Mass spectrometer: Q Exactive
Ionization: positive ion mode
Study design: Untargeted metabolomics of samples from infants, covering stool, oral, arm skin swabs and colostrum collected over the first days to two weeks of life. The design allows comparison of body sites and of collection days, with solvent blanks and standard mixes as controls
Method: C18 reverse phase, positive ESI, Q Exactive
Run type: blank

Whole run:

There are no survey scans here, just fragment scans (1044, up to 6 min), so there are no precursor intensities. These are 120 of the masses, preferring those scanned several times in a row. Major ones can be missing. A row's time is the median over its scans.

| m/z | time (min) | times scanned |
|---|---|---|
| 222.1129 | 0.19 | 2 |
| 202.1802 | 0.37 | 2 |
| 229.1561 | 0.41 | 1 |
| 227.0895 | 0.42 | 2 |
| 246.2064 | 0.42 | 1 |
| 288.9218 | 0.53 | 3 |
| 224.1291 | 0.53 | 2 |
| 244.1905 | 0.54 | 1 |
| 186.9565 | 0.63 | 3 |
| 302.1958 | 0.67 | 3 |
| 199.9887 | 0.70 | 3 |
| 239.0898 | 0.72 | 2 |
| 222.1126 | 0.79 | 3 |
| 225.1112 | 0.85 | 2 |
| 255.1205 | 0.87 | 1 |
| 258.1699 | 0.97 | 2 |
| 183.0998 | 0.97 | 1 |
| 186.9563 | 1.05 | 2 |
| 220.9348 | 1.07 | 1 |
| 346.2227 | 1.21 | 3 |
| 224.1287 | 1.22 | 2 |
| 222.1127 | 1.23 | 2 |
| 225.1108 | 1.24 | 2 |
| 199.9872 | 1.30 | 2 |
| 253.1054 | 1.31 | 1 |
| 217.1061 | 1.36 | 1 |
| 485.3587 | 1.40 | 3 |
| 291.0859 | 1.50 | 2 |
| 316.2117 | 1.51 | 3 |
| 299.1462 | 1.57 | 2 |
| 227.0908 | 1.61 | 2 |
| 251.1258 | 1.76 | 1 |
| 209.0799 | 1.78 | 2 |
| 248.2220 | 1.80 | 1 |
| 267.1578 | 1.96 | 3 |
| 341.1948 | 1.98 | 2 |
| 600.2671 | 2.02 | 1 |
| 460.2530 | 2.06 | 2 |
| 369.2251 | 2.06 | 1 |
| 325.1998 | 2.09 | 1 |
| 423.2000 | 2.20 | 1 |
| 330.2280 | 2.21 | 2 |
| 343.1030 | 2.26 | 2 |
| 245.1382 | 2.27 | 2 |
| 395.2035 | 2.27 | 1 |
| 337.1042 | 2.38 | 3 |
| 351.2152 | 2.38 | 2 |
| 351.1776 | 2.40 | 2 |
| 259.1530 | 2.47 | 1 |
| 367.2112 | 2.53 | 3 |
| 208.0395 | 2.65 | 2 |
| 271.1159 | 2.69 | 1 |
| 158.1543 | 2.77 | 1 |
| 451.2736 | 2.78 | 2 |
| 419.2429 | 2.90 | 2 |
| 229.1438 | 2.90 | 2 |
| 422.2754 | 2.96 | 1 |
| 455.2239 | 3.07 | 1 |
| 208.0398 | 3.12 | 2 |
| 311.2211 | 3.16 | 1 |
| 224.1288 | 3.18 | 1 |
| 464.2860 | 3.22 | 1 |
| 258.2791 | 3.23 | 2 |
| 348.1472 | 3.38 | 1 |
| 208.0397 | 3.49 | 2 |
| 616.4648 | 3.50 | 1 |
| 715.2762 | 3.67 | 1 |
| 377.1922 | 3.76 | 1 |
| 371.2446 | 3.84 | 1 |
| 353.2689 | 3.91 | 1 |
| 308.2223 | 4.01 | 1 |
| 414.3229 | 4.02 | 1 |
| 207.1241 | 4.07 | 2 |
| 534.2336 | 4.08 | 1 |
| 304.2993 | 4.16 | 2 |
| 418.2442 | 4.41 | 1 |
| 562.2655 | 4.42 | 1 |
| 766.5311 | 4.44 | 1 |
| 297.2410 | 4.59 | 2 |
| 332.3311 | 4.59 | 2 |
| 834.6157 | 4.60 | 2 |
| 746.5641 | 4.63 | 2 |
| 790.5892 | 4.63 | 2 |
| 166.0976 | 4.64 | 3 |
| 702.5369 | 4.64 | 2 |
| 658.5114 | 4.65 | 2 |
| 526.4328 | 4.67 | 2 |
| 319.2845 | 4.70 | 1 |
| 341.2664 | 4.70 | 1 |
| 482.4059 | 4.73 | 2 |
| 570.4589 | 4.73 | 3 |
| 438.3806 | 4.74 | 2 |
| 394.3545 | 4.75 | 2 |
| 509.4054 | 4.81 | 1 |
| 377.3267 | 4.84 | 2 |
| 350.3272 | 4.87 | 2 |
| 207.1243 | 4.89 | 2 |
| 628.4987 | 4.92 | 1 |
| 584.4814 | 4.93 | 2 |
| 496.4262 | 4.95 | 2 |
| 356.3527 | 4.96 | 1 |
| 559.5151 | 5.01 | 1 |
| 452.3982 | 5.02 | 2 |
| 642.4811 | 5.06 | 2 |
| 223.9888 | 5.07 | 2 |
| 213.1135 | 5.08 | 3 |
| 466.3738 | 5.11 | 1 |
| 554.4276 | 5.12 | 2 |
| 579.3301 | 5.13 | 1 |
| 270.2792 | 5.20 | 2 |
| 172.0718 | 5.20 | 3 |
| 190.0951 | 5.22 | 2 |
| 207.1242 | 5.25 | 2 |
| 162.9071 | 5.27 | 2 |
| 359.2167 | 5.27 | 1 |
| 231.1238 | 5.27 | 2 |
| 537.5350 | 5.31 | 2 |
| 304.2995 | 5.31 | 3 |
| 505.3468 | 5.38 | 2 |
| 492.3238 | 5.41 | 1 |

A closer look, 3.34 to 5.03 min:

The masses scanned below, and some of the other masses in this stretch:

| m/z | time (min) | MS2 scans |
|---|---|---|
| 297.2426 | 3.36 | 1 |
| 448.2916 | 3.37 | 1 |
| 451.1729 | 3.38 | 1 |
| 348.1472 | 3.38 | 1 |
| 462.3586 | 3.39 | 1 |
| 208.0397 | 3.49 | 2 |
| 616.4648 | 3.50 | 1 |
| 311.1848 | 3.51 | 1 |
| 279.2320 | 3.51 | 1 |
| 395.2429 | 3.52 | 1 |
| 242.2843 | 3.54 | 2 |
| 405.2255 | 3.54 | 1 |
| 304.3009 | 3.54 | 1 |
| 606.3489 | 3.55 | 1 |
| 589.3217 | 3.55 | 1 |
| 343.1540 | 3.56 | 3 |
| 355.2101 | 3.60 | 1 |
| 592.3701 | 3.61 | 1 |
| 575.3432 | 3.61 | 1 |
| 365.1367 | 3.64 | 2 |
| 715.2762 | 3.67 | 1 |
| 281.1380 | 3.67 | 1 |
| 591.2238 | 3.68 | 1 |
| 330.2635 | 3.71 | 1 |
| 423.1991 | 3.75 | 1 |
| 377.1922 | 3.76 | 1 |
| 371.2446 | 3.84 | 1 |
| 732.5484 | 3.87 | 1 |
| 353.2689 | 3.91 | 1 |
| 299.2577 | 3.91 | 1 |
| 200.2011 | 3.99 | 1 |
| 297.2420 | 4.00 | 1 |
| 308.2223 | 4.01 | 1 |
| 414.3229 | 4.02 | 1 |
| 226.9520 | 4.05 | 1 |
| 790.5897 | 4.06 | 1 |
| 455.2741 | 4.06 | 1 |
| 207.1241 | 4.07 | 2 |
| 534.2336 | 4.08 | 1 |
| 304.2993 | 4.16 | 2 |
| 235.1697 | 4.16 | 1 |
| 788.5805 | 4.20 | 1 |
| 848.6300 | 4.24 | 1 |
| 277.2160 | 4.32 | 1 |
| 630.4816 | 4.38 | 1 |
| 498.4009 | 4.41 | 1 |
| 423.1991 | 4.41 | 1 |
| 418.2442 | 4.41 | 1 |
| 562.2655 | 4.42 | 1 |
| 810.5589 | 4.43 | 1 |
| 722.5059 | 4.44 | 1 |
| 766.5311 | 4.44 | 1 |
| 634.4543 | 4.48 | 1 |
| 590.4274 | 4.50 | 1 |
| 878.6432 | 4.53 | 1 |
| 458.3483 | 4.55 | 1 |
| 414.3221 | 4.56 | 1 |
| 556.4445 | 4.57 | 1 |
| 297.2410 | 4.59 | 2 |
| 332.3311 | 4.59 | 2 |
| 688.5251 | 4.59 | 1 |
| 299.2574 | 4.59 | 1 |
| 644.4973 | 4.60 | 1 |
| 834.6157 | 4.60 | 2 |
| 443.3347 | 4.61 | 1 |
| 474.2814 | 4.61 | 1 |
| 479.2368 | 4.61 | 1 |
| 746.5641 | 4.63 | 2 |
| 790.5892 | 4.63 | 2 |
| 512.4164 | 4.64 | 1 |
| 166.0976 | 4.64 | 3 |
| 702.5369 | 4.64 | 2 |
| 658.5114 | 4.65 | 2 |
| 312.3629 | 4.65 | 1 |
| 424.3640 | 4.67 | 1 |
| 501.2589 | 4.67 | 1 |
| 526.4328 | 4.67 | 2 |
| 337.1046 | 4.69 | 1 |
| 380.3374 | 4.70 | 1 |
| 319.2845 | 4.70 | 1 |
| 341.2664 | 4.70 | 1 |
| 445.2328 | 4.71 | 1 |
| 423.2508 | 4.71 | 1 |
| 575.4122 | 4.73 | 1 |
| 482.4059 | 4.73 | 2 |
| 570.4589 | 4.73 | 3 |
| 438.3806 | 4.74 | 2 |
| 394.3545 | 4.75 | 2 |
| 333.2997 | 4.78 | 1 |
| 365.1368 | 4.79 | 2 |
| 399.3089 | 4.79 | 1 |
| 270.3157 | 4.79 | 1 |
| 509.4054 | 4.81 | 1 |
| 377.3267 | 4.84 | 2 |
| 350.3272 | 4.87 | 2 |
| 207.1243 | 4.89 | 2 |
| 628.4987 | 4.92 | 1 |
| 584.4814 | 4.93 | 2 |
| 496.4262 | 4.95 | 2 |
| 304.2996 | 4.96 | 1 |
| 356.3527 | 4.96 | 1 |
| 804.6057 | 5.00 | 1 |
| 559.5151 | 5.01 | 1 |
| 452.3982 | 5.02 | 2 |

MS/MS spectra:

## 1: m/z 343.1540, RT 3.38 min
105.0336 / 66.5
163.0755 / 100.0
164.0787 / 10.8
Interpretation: [M+H]+ of C20H22O5; best candidate, uncertain: Di(propylene glycol) dibenzoate, CC(COCC(C)OC(=O)c1ccccc1)OC(=O)c1ccccc1. Estimated probability 0.61. Class: Benzene and substituted derivatives.
Peak formulas, by exact mass:
163.0755 C10H11O2+
105.0336 C7H5O+
Structure candidates for C20H22O5 [M+H]+, most likely first:
0.61 Di(propylene glycol) dibenzoate, CC(COCC(C)OC(=O)c1ccccc1)OC(=O)c1ccccc1
0.11 2-(2-benzoyloxypropoxy)propyl benzoate, CC(COC(=O)c1ccccc1)OCC(C)OC(=O)c1ccccc1
0.10 3-(3-benzoyloxypropoxy)propyl benzoate, O=C(OCCCOCCCOC(=O)c1ccccc1)c1ccccc1
0.09 2-(1-benzoyloxypropan-2-yloxy)propyl benzoate, CC(COC(=O)c1ccccc1)OC(C)COC(=O)c1ccccc1
0.09 none of these

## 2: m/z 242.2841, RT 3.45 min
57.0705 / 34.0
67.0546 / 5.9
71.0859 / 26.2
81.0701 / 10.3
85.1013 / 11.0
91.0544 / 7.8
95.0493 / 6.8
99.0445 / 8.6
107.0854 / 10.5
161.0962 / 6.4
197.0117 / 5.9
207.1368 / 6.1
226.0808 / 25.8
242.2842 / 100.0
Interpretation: Ion formula C16H36N+; adduct and structure open.

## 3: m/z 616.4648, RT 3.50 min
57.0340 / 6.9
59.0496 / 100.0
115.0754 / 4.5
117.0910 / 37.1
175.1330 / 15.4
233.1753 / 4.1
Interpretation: Likely PPG (10), CC(O)COC(C)COC(C)COC(C)COC(C)COC(C)COC(C)COC(C)COC(C)COC(C)CO (C30H62O11, [M+NH4]+). Estimated probability 0.81.
Peak formulas, by exact mass:
233.1753 C12H25O4+
175.1330 C9H19O3+
117.0910 C6H13O2+
115.0754 C6H11O2+
59.0496 C3H7O+
57.0340 C3H5O+
Structure candidates for C30H62O11 [M+NH4]+, most likely first:
0.81 PPG (10), CC(O)COC(C)COC(C)COC(C)COC(C)COC(C)COC(C)COC(C)COC(C)COC(C)CO
0.06 CC(O)COC(C)COC(C)COC(C)COC(C)COCC(C)OCC(C)OCC(C)OCC(C)OCC(C)O
0.13 none of these

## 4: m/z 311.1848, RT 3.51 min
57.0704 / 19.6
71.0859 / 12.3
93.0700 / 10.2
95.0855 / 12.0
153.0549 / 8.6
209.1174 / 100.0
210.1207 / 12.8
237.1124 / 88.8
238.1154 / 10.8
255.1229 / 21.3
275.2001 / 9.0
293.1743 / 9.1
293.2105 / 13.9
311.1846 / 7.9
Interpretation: C17H27O5+; most likely C17H26O5 as [M+H]+. No structure assigned. Estimated probability 0.84.
Peak formulas, by exact mass:
311.1846 precursor
293.1743 C17H25O4+ loss of H2O
255.1229 C13H19O5+ loss of C4H8
237.1124 C13H17O4+ loss of C4H10O
209.1174 C12H17O3+
153.0549 C8H9O3+
95.0855 C7H11+
93.0700 C7H9+
71.0859 C5H11+
57.0704 C4H9+

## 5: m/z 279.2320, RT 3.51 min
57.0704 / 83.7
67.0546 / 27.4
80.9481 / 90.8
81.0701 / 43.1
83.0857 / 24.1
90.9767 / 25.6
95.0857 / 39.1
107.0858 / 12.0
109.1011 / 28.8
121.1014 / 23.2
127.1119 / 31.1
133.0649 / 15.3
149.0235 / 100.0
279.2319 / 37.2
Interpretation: Ion formula C18H31O2+; adduct and structure open. Estimated probability 0.99.
Peak formulas, by exact mass:
279.2319 precursor
133.0649 C9H9O+
127.1119 C8H15O+
121.1014 C9H13+
109.1011 C8H13+
107.0858 C8H11+
95.0857 C7H11+
83.0857 C6H11+
81.0701 C6H9+
67.0546 C5H7+
57.0704 C4H9+

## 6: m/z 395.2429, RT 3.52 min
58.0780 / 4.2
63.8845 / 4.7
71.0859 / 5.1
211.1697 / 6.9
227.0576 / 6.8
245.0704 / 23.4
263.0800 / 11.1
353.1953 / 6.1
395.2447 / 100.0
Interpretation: Mass differences fit C3H6 to 353.1953. Fragments with one fitting formula: 71.0859 C5H11+.

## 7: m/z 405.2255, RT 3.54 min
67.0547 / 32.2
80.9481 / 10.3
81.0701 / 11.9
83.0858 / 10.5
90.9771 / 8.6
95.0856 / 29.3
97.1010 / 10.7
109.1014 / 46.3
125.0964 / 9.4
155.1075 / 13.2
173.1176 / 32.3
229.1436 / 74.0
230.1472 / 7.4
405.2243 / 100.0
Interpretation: Ranked ion formulas (unconfirmed): C23H33O6+ 0.10. Fragments with one fitting formula: 155.1075 C9H15O2+, 109.1014 C8H13+, 97.1010 C7H13+, 95.0856 C7H11+, 83.0858 C6H11+, 81.0701 C6H9+, 67.0547 C5H7+.

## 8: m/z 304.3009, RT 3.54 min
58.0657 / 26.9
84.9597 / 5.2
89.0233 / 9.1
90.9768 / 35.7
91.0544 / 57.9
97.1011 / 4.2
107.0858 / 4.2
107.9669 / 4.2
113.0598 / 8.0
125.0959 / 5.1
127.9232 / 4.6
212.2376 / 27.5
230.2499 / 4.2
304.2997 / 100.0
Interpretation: [M]+ of C21H38N; a weak lead is Benzododecinium, CCCCCCCCCCCC[N+](C)(C)Cc1ccccc1 or something close to it. Estimated probability 0.63. Class: Benzene and substituted derivatives.
Peak formulas, by exact mass:
304.2997 precursor
212.2376 C14H30N+ loss of C7H8
107.0858 C8H11+
97.1011 C7H13+
91.0544 C7H7+
58.0657 C3H8N+

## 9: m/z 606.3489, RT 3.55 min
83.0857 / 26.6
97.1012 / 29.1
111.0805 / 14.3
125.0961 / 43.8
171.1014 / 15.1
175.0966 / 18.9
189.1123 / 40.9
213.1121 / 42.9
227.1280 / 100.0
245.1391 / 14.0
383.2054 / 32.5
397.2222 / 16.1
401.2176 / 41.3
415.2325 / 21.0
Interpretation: Best ion formula, uncertain: C29H52NO12+.
Peak formulas, by exact mass:
415.2325 C21H35O8+
401.2176 C20H33O8+
397.2222 C21H33O7+
383.2054 C20H31O7+
245.1391 C12H21O5+
227.1280 C12H19O4+
213.1121 C11H17O4+
189.1123 C9H17O4+
175.0966 C8H15O4+
171.1014 C9H15O3+
125.0961 C8H13O+
111.0805 C7H11O+
97.1012 C7H13+
83.0857 C6H11+

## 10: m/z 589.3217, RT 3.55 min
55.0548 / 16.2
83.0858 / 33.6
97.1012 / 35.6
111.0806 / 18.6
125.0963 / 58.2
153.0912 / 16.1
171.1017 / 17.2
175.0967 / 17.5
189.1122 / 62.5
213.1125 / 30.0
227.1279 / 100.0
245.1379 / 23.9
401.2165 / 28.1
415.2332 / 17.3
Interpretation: Best ion formula, uncertain: C29H49O12+.
Peak formulas, by exact mass:
415.2332 C21H35O8+
401.2165 C20H33O8+
245.1379 C12H21O5+
227.1279 C12H19O4+
213.1125 C11H17O4+
189.1122 C9H17O4+
175.0967 C8H15O4+
171.1017 C9H15O3+
153.0912 C9H13O2+
125.0963 C8H13O+
111.0806 C7H11O+
97.1012 C7H13+
83.0858 C6H11+
55.0548 C4H7+

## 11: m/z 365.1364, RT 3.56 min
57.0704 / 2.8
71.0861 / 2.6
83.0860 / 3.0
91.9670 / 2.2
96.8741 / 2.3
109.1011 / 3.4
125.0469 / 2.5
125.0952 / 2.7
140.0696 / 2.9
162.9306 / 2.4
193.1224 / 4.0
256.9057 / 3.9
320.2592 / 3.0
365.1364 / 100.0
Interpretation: Best ion formula, uncertain: C20H22NaO5+. Estimated probability 0.68.
Peak formulas, by exact mass:
365.1364 precursor
193.1224 C12H17O2+
125.0952 C8H13O+
109.1011 C8H13+
83.0860 C6H11+
71.0861 C5H11+
57.0704 C4H9+

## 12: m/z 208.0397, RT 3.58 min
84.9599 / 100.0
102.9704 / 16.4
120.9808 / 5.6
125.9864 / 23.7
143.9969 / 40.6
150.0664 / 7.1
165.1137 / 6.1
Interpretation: Likely calcium adduct ion: CaC7H10N3O2+. Estimated probability 0.80.

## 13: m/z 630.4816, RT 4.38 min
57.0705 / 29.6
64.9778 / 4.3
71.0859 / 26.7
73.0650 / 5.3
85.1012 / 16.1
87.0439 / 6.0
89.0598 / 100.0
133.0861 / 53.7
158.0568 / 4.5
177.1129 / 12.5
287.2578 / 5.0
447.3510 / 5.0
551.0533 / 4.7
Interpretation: C31H68NO11+; most likely C31H64O11 as [M+NH4]+. No structure assigned. Estimated probability 0.98. Class: Organooxygen compounds.
Peak formulas, by exact mass:
287.2578 C17H35O3+
177.1129 C8H17O4+
133.0861 C6H13O3+
89.0598 C4H9O2+
87.0439 C4H7O2+
85.1012 C6H13+
73.0650 C4H9O+
71.0859 C5H11+
57.0705 C4H9+
Structure candidates for C31H64O11 [M+NH4]+, most likely first:
0.55 CCCCCCCCCCCOCCOCCOCCOCCOCCOCCOCCOCCOCCOCCO
0.45 none of these

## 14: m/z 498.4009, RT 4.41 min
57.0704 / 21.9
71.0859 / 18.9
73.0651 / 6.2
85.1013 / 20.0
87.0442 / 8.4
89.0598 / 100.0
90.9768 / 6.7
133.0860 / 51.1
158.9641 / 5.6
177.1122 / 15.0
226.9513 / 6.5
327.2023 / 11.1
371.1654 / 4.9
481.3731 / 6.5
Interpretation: C25H56NO8+; most likely C25H52O8 as [M+NH4]+. No structure assigned. Estimated probability 0.96.
Peak formulas, by exact mass:
481.3731 C25H53O8+ loss of NH3
327.2023 C14H31O8+
177.1122 C8H17O4+
133.0860 C6H13O3+
89.0598 C4H9O2+
87.0442 C4H7O2+
85.1013 C6H13+
73.0651 C4H9O+
71.0859 C5H11+
57.0704 C4H9+
Structure candidates for C25H52O8 [M+NH4]+, most likely first:
0.55 CCCCCCCCCCCOCCOCCOCCOCCOCCOCCOCCO
0.45 none of these

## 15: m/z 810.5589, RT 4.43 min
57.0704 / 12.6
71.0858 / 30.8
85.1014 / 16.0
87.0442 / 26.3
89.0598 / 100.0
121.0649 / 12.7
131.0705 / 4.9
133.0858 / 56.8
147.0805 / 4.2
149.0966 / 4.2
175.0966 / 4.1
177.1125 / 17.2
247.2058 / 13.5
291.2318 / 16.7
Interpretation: C41H80NO14+; most likely C41H76O14 as [M+NH4]+. No structure assigned. Estimated probability 0.94.
Peak formulas, by exact mass:
291.2318 C19H31O2+
247.2058 C17H27O+
177.1125 C8H17O4+
175.0966 C8H15O4+
149.0966 C10H13O+
147.0805 C10H11O+
133.0858 C6H13O3+
131.0705 C6H11O3+
121.0649 C8H9O+
89.0598 C4H9O2+
87.0442 C4H7O2+
85.1014 C6H13+
71.0858 C5H11+
57.0704 C4H9+
Structure candidates for C41H76O14 [M+NH4]+, most likely first:
0.46 CCCCCCCCCc1ccc(OCCOCCOCCOCCOCCOCCOCCOCCOCCOCCOCCOCCOCCO)cc1
0.07 CCCCCCC(C)(C)c1ccc(OCCOCCOCCOCCOCCOCCOCCOCCOCCOCCOCCOCCOCCO)cc1
0.05 CCC(C)CCC(CC)c1ccc(OCCOCCOCCOCCOCCOCCOCCOCCOCCOCCOCCOCCOCCO)cc1
0.04 CCCCCC(C)(CC)c1ccc(OCCOCCOCCOCCOCCOCCOCCOCCOCCOCCOCCOCCOCCO)cc1
0.38 none of these

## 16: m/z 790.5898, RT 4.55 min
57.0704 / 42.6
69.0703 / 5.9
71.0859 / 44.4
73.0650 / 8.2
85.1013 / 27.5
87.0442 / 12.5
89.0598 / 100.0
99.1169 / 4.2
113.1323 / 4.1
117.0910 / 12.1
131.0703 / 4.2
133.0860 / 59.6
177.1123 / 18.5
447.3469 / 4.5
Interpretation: C39H84NO14+; most likely C39H80O14 as [M+NH4]+. No structure assigned. Estimated probability 0.90.
Peak formulas, by exact mass:
177.1123 C8H17O4+
133.0860 C6H13O3+
131.0703 C6H11O3+
117.0910 C6H13O2+
113.1323 C8H17+
99.1169 C7H15+
89.0598 C4H9O2+
87.0442 C4H7O2+
85.1013 C6H13+
73.0650 C4H9O+
71.0859 C5H11+
69.0703 C5H9+
57.0704 C4H9+
Structure candidates for C39H80O14 [M+NH4]+, most likely first:
0.26 CCCCCCCCCCCCCOCCOCCOCCOCCOCCOCCOCCOCCOCCOCCOCCOCCOCCO
0.05 CC(C)CCCCCCCCCCOCCOCCOCCOCCOCCOCCOCCOCCOCCOCCOCCOCCOCCO
0.69 none of these

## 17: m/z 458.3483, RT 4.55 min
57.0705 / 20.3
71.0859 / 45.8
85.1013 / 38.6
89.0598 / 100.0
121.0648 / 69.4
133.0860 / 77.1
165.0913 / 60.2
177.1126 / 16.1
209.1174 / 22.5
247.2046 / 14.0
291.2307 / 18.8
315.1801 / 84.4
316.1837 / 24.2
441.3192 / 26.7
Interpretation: C25H48NO6+; most likely C25H44O6 as [M+NH4]+. No structure assigned. Estimated probability 0.97. Class: Benzene and substituted derivatives.
Peak formulas, by exact mass:
441.3192 C25H45O6+ loss of NH3
315.1801 C16H27O6+
247.2046 C17H27O+
209.1174 C12H17O3+
165.0913 C10H13O2+
121.0648 C8H9O+
85.1013 C6H13+
71.0859 C5H11+
57.0705 C4H9+
Structure candidates for C25H44O6 [M+NH4]+, most likely first:
0.28 CCCCCCC(C)(C)c1ccc(OCCOCCOCCOCCOCCO)cc1
0.14 CCCCCCCCCc1ccc(OCCOCCOCCOCCOCCO)cc1
0.58 none of these

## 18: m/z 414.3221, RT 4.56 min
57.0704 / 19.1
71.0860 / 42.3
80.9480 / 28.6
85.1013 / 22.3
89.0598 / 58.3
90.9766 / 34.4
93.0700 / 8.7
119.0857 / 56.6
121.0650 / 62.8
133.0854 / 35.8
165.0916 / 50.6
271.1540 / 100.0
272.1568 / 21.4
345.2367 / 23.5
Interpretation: [M+NH4]+ of C23H40O5; a weak lead is nonoxynol 4, CCCCCCCCCc1ccc(OCCOCCOCCOCCO)cc1 or something close to it. Estimated probability 0.51.
Peak formulas, by exact mass:
271.1540 C14H23O5+
165.0916 C10H13O2+
121.0650 C8H9O+
119.0857 C9H11+
93.0700 C7H9+
85.1013 C6H13+
71.0860 C5H11+
57.0704 C4H9+

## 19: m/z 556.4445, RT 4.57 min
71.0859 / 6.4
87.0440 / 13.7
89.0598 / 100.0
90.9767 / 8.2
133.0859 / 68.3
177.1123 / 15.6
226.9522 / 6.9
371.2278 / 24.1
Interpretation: [M+NH4]+ of C28H58O9; a weak lead is Octaethylene glycol monododecyl ether, CCCCCCCCCCCCOCCOCCOCCOCCOCCOCCOCCOCCO or something close to it. Estimated probability 0.59.
Peak formulas, by exact mass:
371.2278 C16H35O9+
177.1123 C8H17O4+
133.0859 C6H13O3+
89.0598 C4H9O2+
87.0440 C4H7O2+
71.0859 C5H11+

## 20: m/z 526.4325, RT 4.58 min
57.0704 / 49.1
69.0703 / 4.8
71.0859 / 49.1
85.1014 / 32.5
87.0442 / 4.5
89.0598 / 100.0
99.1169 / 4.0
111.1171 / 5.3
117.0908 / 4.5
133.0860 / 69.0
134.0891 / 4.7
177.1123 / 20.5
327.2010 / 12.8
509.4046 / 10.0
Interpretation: [M+NH4]+ of C27H56O8; a weak lead is CCCCCCCCCCCCCOCCOCCOCCOCCOCCOCCOCCO or something close to it. Estimated probability 0.69.
Peak formulas, by exact mass:
509.4046 C27H57O8+ loss of NH3
327.2010 C14H31O8+
117.0908 C6H13O2+
111.1171 C8H15+
99.1169 C7H15+
87.0442 C4H7O2+
85.1014 C6H13+
71.0859 C5H11+
69.0703 C5H9+
57.0704 C4H9+

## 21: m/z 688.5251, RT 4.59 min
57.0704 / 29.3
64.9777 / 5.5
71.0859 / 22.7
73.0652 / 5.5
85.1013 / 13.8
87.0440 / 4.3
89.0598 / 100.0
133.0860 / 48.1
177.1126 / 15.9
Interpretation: [M+NH4]+ of C34H70O12; a weak lead is CCCCCCCCCCCCOCCOCCOCCOCCOCCOCCOCCOCCOCCOCCOCCO or something close to it. Estimated probability 0.57. Class: Organooxygen compounds.
Peak formulas, by exact mass:
177.1126 C8H17O4+
133.0860 C6H13O3+
89.0598 C4H9O2+
87.0440 C4H7O2+
85.1013 C6H13+
73.0652 C4H9O+
71.0859 C5H11+
57.0704 C4H9+

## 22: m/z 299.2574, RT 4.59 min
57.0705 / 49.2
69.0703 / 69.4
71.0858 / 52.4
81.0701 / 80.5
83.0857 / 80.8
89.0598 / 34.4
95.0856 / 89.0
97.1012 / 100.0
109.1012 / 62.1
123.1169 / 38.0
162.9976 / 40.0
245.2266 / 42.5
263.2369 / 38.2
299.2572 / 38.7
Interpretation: C18H35O3+; most likely C18H34O3 as [M+H]+. No structure assigned. Estimated probability 0.81. Class: Fatty Acyls.
Peak formulas, by exact mass:
299.2572 precursor
263.2369 C18H31O+ loss of 2 H2O
245.2266 C18H29+ loss of 3 H2O
123.1169 C9H15+
109.1012 C8H13+
97.1012 C7H13+
95.0856 C7H11+
83.0857 C6H11+
81.0701 C6H9+
71.0858 C5H11+
69.0703 C5H9+
57.0705 C4H9+

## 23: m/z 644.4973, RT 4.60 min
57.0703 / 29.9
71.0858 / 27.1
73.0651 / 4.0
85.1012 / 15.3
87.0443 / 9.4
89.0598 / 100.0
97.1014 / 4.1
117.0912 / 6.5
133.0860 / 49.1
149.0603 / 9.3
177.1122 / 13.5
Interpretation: [M+NH4]+ of C32H66O11; a weak lead is CCCCCCCCCCCCOCCOCCOCCOCCOCCOCCOCCOCCOCCOCCO or something close to it. Estimated probability 0.54.
Peak formulas, by exact mass:
177.1122 C8H17O4+
149.0603 C9H9O2+
133.0860 C6H13O3+
117.0912 C6H13O2+
97.1014 C7H13+
89.0598 C4H9O2+
87.0443 C4H7O2+
85.1012 C6H13+
73.0651 C4H9O+
71.0858 C5H11+
57.0703 C4H9+

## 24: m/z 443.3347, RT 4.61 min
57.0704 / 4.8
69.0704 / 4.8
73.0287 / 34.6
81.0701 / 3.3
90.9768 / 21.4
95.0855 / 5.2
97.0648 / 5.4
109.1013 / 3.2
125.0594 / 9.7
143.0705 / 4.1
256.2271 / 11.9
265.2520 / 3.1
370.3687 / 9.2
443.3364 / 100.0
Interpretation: C23H48NaO6+; most likely C23H48O6 as [M+Na]+. No structure assigned. Estimated probability 0.91. Class: Organooxygen compounds. Another ion of the same compound would help confirm this.
Peak formulas, by exact mass:
443.3364 precursor
265.2520 C16H34NaO+
143.0705 C7H11O3+
125.0594 C7H9O2+
109.1013 C8H13+
97.0648 C6H9O+
95.0855 C7H11+
81.0701 C6H9+
73.0287 C3H5O2+
69.0704 C5H9+
57.0704 C4H9+

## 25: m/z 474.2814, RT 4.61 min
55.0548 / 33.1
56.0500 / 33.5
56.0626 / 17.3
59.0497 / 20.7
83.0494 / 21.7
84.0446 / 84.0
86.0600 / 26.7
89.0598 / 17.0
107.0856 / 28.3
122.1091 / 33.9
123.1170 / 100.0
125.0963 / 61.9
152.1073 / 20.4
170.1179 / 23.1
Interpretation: C22H40N3O8+; most likely C22H36N2O8 as [M+NH4]+. No structure assigned. Another ion of the same compound would help confirm this. Estimated probability 0.84.
Peak formulas, by exact mass:
170.1179 C9H16NO2+
152.1073 C9H14NO+
125.0963 C8H13O+
123.1170 C9H15+
107.0856 C8H11+
89.0598 C4H9O2+
86.0600 C4H8NO+
84.0446 C4H6NO+
83.0494 C5H7O+
59.0497 C3H7O+
56.0500 C3H6N+
55.0548 C4H7+

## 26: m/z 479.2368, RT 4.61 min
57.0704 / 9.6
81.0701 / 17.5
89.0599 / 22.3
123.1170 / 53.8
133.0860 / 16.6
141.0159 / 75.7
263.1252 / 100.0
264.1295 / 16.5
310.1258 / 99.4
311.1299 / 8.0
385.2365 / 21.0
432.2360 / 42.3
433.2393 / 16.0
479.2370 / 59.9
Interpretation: Comes out with scan 25, and together they fit one molecule, C22H36N2O8, as [M+NH4]+ there and [M+Na]+ here. The ion is then C22H36N2NaO8+.
Peak formulas, by exact mass:
479.2370 precursor
310.1258 C13H21NNaO6+
141.0159 C4H6NaO4+
133.0860 C6H13O3+
123.1170 C9H15+
89.0599 C4H9O2+
81.0701 C6H9+
57.0704 C4H9+

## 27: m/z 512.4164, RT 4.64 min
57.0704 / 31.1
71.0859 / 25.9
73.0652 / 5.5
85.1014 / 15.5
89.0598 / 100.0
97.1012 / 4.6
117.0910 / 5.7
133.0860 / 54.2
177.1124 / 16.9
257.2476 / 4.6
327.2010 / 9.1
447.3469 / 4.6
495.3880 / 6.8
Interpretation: [M+NH4]+ of C26H54O8; a weak lead is Dodecylheptaglycol, CCCCCCCCCCCCOCCOCCOCCOCCOCCOCCOCCO or something close to it. Estimated probability 0.54. Class: Organooxygen compounds.
Peak formulas, by exact mass:
495.3880 C26H55O8+ loss of NH3
327.2010 C14H31O8+
257.2476 C16H33O2+
177.1124 C8H17O4+
133.0860 C6H13O3+
117.0910 C6H13O2+
97.1012 C7H13+
89.0598 C4H9O2+
85.1014 C6H13+
73.0652 C4H9O+
71.0859 C5H11+
57.0704 C4H9+

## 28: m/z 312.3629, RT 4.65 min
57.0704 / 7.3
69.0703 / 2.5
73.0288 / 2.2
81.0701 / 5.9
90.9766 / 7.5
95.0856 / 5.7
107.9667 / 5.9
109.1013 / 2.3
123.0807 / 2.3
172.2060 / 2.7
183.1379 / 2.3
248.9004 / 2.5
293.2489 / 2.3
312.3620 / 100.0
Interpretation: Fragments with one fitting formula: 172.2060 C11H26N+, 109.1013 C8H13+, 95.0856 C7H11+, 81.0701 C6H9+, 73.0288 C3H5O2+, 69.0703 C5H9+, 57.0704 C4H9+.

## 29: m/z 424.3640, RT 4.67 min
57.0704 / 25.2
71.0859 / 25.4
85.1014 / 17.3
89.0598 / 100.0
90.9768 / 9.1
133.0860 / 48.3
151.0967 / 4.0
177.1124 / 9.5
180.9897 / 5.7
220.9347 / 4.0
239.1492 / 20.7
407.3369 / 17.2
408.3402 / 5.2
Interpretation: [M+NH4]+ of C22H46O6; a weak lead is Laureth-5, CCCCCCCCCCCCOCCOCCOCCOCCOCCO or something close to it. Estimated probability 0.69. Class: Organooxygen compounds.
Peak formulas, by exact mass:
407.3369 C22H47O6+ loss of NH3
239.1492 C10H23O6+
151.0967 C6H15O4+
85.1014 C6H13+
71.0859 C5H11+
57.0704 C4H9+

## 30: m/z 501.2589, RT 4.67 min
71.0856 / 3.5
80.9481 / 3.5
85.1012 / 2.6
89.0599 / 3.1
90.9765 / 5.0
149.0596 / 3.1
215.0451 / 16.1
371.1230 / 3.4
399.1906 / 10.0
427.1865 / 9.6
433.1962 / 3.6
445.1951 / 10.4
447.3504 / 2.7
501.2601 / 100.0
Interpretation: Ranked ion formulas (unconfirmed): C27H37N2O7+ 0.09. Mass differences fit C4H8 to 445.1951, C5H8 to 433.1962. Fragments with one fitting formula: 89.0599 C4H9O2+, 85.1012 C6H13+, 71.0856 C5H11+.

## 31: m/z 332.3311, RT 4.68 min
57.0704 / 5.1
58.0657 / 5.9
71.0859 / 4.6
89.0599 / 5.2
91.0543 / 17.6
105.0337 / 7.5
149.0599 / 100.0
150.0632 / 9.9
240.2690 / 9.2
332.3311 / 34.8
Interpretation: Ion formula C23H42N+; adduct and structure open. Much of the strong signal is not assigned to this ion.

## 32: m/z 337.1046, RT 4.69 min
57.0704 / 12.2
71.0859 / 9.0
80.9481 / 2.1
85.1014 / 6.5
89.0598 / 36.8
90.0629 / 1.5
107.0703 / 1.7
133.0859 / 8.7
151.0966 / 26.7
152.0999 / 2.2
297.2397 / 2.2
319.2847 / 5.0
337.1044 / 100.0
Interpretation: [M+Na]+ of C18H18O5; best candidate, uncertain: Diethylene glycol dibenzoate, O=C(OCCOCCOC(=O)c1ccccc1)c1ccccc1. Another ion of the same compound would help confirm this. Estimated probability 0.55.
Peak formulas, by exact mass:
337.1044 precursor
107.0703 C4H11O3+
85.1014 C6H13+
71.0859 C5H11+
57.0704 C4H9+

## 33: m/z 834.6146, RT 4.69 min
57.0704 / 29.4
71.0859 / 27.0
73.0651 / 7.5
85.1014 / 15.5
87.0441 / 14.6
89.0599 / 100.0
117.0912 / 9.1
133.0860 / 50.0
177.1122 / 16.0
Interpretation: C41H88NO15+; most likely C41H84O15 as [M+NH4]+. No structure assigned. Estimated probability 0.83.
Peak formulas, by exact mass:
177.1122 C8H17O4+
133.0860 C6H13O3+
117.0912 C6H13O2+
89.0599 C4H9O2+
87.0441 C4H7O2+
85.1014 C6H13+
73.0651 C4H9O+
71.0859 C5H11+
57.0704 C4H9+
Structure candidates for C41H84O15 [M+NH4]+, most likely first:
0.28 CCCCCCCCCCCCCOCCOCCOCCOCCOCCOCCOCCOCCOCCOCCOCCOCCOCCOCCO
0.06 CC(C)CCCCCCCCCCOCCOCCOCCOCCOCCOCCOCCOCCOCCOCCOCCOCCOCCOCCO
0.66 none of these

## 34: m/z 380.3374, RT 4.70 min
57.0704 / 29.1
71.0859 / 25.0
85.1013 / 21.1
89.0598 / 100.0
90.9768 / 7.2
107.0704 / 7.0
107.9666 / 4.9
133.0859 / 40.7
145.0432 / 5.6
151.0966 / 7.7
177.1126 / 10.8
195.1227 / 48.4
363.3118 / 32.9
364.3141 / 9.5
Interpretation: [M+NH4]+ of C20H42O5: 3,6,9,12-Tetraoxatetracosan-1-ol, CCCCCCCCCCCCOCCOCCOCCOCCO, or an isomer much like it. Estimated probability 0.94. Class: Organooxygen compounds.
Peak formulas, by exact mass:
363.3118 C20H43O5+ loss of NH3
195.1227 C8H19O5+
151.0966 C6H15O4+
107.0704 C4H11O3+
85.1013 C6H13+
71.0859 C5H11+
57.0704 C4H9+
Structure candidates for C20H42O5 [M+NH4]+, most likely first:
0.41 3,6,9,12-Tetraoxatetracosan-1-ol, CCCCCCCCCCCCOCCOCCOCCOCCO
0.59 none of these

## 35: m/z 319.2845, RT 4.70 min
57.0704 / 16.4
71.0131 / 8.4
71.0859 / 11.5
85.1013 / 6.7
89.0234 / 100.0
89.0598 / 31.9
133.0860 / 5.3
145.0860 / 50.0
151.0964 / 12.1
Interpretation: [M+H]+ of C18H38O4; a weak lead is Triethylene Glycol Monododecyl Ether, CCCCCCCCCCCCOCCOCCOCCO or something close to it. Estimated probability 0.61.
Peak formulas, by exact mass:
151.0964 C6H15O4+
145.0860 C7H13O3+
89.0234 C3H5O3+
85.1013 C6H13+
71.0859 C5H11+
71.0131 C3H3O2+
57.0704 C4H9+

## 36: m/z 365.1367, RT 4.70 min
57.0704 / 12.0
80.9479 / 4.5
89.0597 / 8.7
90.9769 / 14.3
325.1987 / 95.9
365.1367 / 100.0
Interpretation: Best ion formula, uncertain: C20H22NaO5+. Another ion of the same compound would help confirm this.

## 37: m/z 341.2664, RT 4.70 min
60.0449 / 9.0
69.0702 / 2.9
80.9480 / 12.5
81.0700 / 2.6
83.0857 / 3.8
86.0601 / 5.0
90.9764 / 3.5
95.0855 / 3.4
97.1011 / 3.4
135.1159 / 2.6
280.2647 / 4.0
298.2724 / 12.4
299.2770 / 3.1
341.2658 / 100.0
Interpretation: Elutes with scan 35, and together they fit one molecule, C18H38O4, as [M+H]+ there and [M+Na]+ here. The ion is then C18H38NaO4+.

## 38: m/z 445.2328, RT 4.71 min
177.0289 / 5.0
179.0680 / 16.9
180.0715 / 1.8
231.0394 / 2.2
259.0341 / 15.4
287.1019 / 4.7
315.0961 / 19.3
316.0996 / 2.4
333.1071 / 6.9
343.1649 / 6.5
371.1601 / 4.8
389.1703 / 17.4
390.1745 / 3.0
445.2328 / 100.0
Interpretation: [M+Na]+ of C20H39O7P; best candidate, uncertain: dibutyl 2-dibutoxyphosphorylbutanedioate, CCCCOC(=O)CC(C(=O)OCCCC)P(=O)(OCCCC)OCCCC. Estimated probability 0.54. Class: Organic phosphonic acids and derivatives.
Peak formulas, by exact mass:
445.2328 precursor
389.1703 C16H31NaO7P+ loss of C4H8
371.1601 C16H29NaO6P+ loss of C4H10O
333.1071 C12H23NaO7P+
315.0961 C12H21NaO6P+
287.1019 C11H21NaO5P+
259.0341 C8H13NaO6P+
231.0394 C7H13NaO5P+
179.0680 C8H12NaO3+
177.0289 C4H11NaO4P+
Structure candidates for C20H39O7P [M+Na]+, most likely first:
0.54 dibutyl 2-dibutoxyphosphorylbutanedioate, CCCCOC(=O)CC(C(=O)OCCCC)P(=O)(OCCCC)OCCCC
0.06 CC(C)COC(=O)CC(C(=O)OCC(C)C)P(=O)(OCC(C)C)OCC(C)C (in silico)
0.40 none of these

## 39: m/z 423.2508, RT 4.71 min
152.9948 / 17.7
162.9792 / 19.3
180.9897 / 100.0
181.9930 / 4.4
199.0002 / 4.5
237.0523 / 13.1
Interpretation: Appears at about the same time as scan 38, and together they fit one molecule, C20H39O7P, as [M+Na]+ there and [M+H]+ here. [M+H]+ of C20H39O7P; best candidate, uncertain: dibutyl 2-dibutoxyphosphorylbutanedioate, CCCCOC(=O)CC(C(=O)OCCCC)P(=O)(OCCCC)OCCCC. Estimated probability 0.63.
Peak formulas, by exact mass:
237.0523 C8H14O6P+
199.0002 C4H8O7P+
180.9897 C4H6O6P+
162.9792 C4H4O5P+
152.9948 C3H6O5P+
Structure candidates for C20H39O7P [M+H]+, most likely first:
0.63 dibutyl 2-dibutoxyphosphorylbutanedioate, CCCCOC(=O)CC(C(=O)OCCCC)P(=O)(OCCCC)OCCCC
0.37 none of these

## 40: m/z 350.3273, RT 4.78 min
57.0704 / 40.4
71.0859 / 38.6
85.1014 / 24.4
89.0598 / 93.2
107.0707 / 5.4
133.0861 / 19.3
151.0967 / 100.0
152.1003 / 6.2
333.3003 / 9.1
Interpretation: C19H44NO4+; most likely C19H40O4 as [M+NH4]+. No structure assigned. Estimated probability 0.99. Class: Organooxygen compounds.
Peak formulas, by exact mass:
333.3003 C19H41O4+ loss of NH3
151.0967 C6H15O4+
107.0707 C4H11O3+
85.1014 C6H13+
71.0859 C5H11+
57.0704 C4H9+
Structure candidates for C19H40O4 [M+NH4]+, most likely first:
0.56 2-[2-(2-tridecoxyethoxy)ethoxy]ethanol, CCCCCCCCCCCCCOCCOCCOCCO
0.07 2-[2-[2-(11-methyldodecoxy)ethoxy]ethoxy]ethanol, CC(C)CCCCCCCCCCOCCOCCOCCO
0.37 none of these

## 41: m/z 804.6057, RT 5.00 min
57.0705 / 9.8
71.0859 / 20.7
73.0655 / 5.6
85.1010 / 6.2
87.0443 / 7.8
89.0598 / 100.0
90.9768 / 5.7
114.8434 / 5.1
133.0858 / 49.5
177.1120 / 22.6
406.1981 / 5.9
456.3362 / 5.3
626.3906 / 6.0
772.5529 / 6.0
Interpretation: C40H86NO14+; most likely C40H82O14 as [M+NH4]+. No structure assigned. Estimated probability 0.93. Class: Organooxygen compounds.
Peak formulas, by exact mass:
177.1120 C8H17O4+
133.0858 C6H13O3+
89.0598 C4H9O2+
87.0443 C4H7O2+
85.1010 C6H13+
73.0655 C4H9O+
71.0859 C5H11+
57.0705 C4H9+
Structure candidates for C40H82O14 [M+NH4]+, most likely first:
0.51 CCCCCCCCCCCCCCOCCOCCOCCOCCOCCOCCOCCOCCOCCOCCOCCOCCOCCO
0.49 none of these

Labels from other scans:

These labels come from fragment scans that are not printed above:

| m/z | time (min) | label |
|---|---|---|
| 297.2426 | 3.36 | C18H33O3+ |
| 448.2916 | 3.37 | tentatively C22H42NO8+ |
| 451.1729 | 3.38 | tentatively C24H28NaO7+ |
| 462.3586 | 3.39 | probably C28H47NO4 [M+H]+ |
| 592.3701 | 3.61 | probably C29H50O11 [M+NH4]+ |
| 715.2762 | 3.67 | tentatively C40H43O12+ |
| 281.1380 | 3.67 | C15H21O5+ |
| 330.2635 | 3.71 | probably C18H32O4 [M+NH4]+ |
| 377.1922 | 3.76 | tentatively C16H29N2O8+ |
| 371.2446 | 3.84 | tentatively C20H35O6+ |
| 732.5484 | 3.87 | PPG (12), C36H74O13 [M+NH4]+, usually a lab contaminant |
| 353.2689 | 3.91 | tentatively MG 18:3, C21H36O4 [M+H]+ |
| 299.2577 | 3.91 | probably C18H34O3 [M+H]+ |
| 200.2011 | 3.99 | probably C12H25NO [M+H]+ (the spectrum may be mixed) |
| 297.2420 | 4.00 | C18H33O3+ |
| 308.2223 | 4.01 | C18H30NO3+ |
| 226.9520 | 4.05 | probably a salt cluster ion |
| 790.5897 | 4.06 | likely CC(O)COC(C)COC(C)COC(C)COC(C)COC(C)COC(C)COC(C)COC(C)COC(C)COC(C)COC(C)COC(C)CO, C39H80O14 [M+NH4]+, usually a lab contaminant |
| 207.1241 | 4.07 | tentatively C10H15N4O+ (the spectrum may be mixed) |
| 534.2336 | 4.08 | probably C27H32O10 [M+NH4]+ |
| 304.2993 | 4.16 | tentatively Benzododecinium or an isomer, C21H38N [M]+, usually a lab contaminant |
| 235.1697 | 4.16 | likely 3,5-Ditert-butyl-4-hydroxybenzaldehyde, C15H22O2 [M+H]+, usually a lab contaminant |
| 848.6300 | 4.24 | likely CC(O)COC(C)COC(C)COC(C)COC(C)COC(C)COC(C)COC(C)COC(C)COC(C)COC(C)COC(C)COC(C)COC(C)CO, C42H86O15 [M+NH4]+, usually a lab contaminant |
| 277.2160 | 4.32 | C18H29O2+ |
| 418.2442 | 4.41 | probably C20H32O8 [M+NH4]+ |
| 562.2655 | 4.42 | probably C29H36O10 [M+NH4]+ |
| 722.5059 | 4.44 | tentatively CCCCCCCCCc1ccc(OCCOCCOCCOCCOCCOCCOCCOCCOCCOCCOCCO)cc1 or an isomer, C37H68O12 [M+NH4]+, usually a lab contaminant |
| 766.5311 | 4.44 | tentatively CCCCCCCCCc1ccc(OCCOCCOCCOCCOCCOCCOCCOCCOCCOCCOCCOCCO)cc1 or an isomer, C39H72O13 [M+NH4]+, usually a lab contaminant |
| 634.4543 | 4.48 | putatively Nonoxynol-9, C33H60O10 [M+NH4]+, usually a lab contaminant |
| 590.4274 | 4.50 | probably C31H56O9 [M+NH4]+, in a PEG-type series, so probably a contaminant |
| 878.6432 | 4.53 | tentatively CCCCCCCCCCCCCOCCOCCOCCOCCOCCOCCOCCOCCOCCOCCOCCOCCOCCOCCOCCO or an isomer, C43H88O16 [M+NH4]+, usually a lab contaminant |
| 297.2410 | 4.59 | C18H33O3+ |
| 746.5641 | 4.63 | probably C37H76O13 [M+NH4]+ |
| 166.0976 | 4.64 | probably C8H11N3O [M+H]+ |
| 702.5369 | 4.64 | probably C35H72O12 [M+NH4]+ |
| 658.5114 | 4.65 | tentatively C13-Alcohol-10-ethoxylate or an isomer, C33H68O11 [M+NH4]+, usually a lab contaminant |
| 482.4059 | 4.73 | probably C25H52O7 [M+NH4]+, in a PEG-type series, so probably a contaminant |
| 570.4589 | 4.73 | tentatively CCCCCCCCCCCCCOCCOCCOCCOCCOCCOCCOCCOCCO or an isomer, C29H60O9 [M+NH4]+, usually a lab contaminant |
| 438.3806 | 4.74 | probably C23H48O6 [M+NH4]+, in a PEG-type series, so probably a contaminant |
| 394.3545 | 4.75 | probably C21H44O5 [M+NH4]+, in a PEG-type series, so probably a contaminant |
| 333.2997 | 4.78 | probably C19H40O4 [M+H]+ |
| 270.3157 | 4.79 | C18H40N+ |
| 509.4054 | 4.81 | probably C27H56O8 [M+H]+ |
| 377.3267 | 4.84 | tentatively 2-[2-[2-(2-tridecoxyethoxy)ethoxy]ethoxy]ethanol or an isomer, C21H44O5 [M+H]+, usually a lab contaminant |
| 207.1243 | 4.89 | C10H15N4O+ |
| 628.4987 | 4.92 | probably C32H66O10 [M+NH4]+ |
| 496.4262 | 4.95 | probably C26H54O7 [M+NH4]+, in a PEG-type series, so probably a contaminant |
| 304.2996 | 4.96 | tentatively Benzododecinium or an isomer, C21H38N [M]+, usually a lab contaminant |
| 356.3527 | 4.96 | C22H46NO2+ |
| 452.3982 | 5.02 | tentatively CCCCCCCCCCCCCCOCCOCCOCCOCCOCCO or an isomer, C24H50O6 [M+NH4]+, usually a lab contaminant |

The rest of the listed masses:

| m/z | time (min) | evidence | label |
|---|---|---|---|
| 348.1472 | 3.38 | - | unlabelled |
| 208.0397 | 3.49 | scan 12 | probably a calcium adduct ion |
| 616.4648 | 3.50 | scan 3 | likely PPG (10), C30H62O11 [M+NH4]+, usually a lab contaminant |
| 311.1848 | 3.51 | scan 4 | probably C17H26O5 [M+H]+ |
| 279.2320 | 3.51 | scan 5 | C18H31O2+ |
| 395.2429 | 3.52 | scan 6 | unlabelled |
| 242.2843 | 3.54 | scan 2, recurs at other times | probably C16H36N+ (perhaps background, or a peak's tail) |
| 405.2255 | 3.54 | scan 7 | unlabelled |
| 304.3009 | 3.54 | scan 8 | tentatively Benzododecinium or an isomer, C21H38N [M]+, usually a lab contaminant |
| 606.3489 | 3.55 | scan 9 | tentatively C29H52NO12+ |
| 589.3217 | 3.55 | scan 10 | tentatively C29H49O12+ |
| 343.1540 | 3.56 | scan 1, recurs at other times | tentatively Di(propylene glycol) dibenzoate, C20H22O5 [M+H]+, usually a lab contaminant (perhaps background, or a peak's tail) |
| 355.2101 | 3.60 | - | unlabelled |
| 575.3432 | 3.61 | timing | probably [M+H]+ of the molecule that gives 592.3701 (C29H50O11) |
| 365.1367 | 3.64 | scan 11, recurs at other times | tentatively C20H22NaO5+ (perhaps background, or a peak's tail) |
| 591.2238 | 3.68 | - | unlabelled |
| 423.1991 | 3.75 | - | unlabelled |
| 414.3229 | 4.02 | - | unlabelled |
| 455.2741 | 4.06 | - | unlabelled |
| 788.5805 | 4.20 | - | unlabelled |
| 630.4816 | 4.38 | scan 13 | probably C31H64O11 [M+NH4]+ |
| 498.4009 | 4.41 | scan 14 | probably C25H52O8 [M+NH4]+ |
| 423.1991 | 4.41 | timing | probably [M+Na]+ of the molecule that gives 418.2442 (C20H32O8) |
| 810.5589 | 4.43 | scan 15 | probably C41H76O14 [M+NH4]+, in a PEG-type series, so probably a contaminant |
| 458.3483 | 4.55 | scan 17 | probably C25H44O6 [M+NH4]+, in a PEG-type series, so probably a contaminant |
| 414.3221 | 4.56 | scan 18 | tentatively nonoxynol 4 or an isomer, C23H40O5 [M+NH4]+, usually a lab contaminant |
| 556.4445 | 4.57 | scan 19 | tentatively Octaethylene glycol monododecyl ether or an isomer, C28H58O9 [M+NH4]+, usually a lab contaminant |
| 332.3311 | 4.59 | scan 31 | probably C23H42N+ (the spectrum may be mixed) |
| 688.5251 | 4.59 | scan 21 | tentatively CCCCCCCCCCCCOCCOCCOCCOCCOCCOCCOCCOCCOCCOCCOCCO or an isomer, C34H70O12 [M+NH4]+, usually a lab contaminant |
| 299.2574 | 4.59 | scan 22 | probably C18H34O3 [M+H]+ |
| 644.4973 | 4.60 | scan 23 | tentatively CCCCCCCCCCCCOCCOCCOCCOCCOCCOCCOCCOCCOCCOCCO or an isomer, C32H66O11 [M+NH4]+, usually a lab contaminant |
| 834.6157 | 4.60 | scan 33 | probably C41H84O15 [M+NH4]+ |
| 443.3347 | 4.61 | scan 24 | probably C23H48O6 [M+Na]+ |
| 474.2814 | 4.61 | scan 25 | probably C22H36N2O8 [M+NH4]+ |
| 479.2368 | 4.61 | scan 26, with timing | probably [M+Na]+ of the molecule that gives 474.2814 (C22H36N2O8) |
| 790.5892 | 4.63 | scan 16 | probably C39H80O14 [M+NH4]+ |
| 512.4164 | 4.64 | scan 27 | tentatively Dodecylheptaglycol or an isomer, C26H54O8 [M+NH4]+, usually a lab contaminant |
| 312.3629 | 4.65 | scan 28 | unlabelled |
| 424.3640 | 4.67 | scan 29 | tentatively Laureth-5 or an isomer, C22H46O6 [M+NH4]+, usually a lab contaminant |
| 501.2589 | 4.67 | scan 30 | unlabelled |
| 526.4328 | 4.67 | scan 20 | tentatively CCCCCCCCCCCCCOCCOCCOCCOCCOCCOCCOCCO or an isomer, C27H56O8 [M+NH4]+, usually a lab contaminant |
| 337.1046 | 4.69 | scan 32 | tentatively Diethylene glycol dibenzoate, C18H18O5 [M+Na]+, usually a lab contaminant |
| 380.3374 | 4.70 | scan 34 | 3,6,9,12-Tetraoxatetracosan-1-ol or an isomer, C20H42O5 [M+NH4]+, usually a lab contaminant |
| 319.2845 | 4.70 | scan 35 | tentatively Triethylene Glycol Monododecyl Ether or an isomer, C18H38O4 [M+H]+, usually a lab contaminant |
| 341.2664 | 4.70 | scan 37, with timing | probably [M+Na]+ of the molecule that gives 319.2845 (tentatively Triethylene Glycol Monododecyl Ether or an isomer), usually a lab contaminant |
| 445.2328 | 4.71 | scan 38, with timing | probably [M+Na]+ of the molecule that gives 423.2508 (tentatively dibutyl 2-dibutoxyphosphorylbutanedioate), usually a lab contaminant |
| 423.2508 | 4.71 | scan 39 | tentatively dibutyl 2-dibutoxyphosphorylbutanedioate, C20H39O7P [M+H]+, usually a lab contaminant |
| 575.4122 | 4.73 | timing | probably [M+Na]+ of the molecule that gives 570.4589 (tentatively CCCCCCCCCCCCCOCCOCCOCCOCCOCCOCCOCCOCCO or an isomer), usually a lab contaminant |
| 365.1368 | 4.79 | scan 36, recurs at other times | tentatively C20H22NaO5+ (perhaps background, or a peak's tail) |
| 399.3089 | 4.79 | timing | probably [M+Na]+ of the molecule that gives 377.3267 (C21H44O5), usually a lab contaminant |
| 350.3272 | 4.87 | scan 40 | probably C19H40O4 [M+NH4]+, in a PEG-type series, so probably a contaminant |
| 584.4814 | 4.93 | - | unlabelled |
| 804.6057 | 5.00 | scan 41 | probably C40H82O14 [M+NH4]+ |
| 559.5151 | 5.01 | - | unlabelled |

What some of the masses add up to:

- At 3.61 min, 2 masses probably come from one molecule, C29H50O11: 592.3701 [M+NH4]+ and 575.3432 [M+H]+.
- At 4.41 min, 2 masses probably come from one molecule, C20H32O8: 418.2442 [M+NH4]+ and 423.1991 [M+Na]+.
- At 4.61 min, 2 masses probably come from one molecule, C22H36N2O8: 474.2814 [M+NH4]+ and 479.2368 [M+Na]+.
- At 4.70 min, 2 masses probably come from one molecule, tentatively Triethylene Glycol Monododecyl Ether or an isomer (C18H38O4), usually a lab contaminant: 319.2845 [M+H]+ and 341.2664 [M+Na]+.
- At 4.71 min, 2 masses probably come from one molecule, tentatively dibutyl 2-dibutoxyphosphorylbutanedioate (C20H39O7P), usually a lab contaminant: 423.2508 [M+H]+ and 445.2328 [M+Na]+.
- At 4.73 min, 2 masses probably come from one molecule, tentatively CCCCCCCCCCCCCOCCOCCOCCOCCOCCOCCOCCOCCO or an isomer (C29H60O9), usually a lab contaminant: 570.4589 [M+NH4]+ and 575.4122 [M+Na]+.
- At 4.84 min, 2 masses probably come from one molecule, tentatively 2-[2-[2-(2-tridecoxyethoxy)ethoxy]ethoxy]ethanol or an isomer (C21H44O5), usually a lab contaminant: 377.3267 [M+H]+ and 399.3089 [M+Na]+.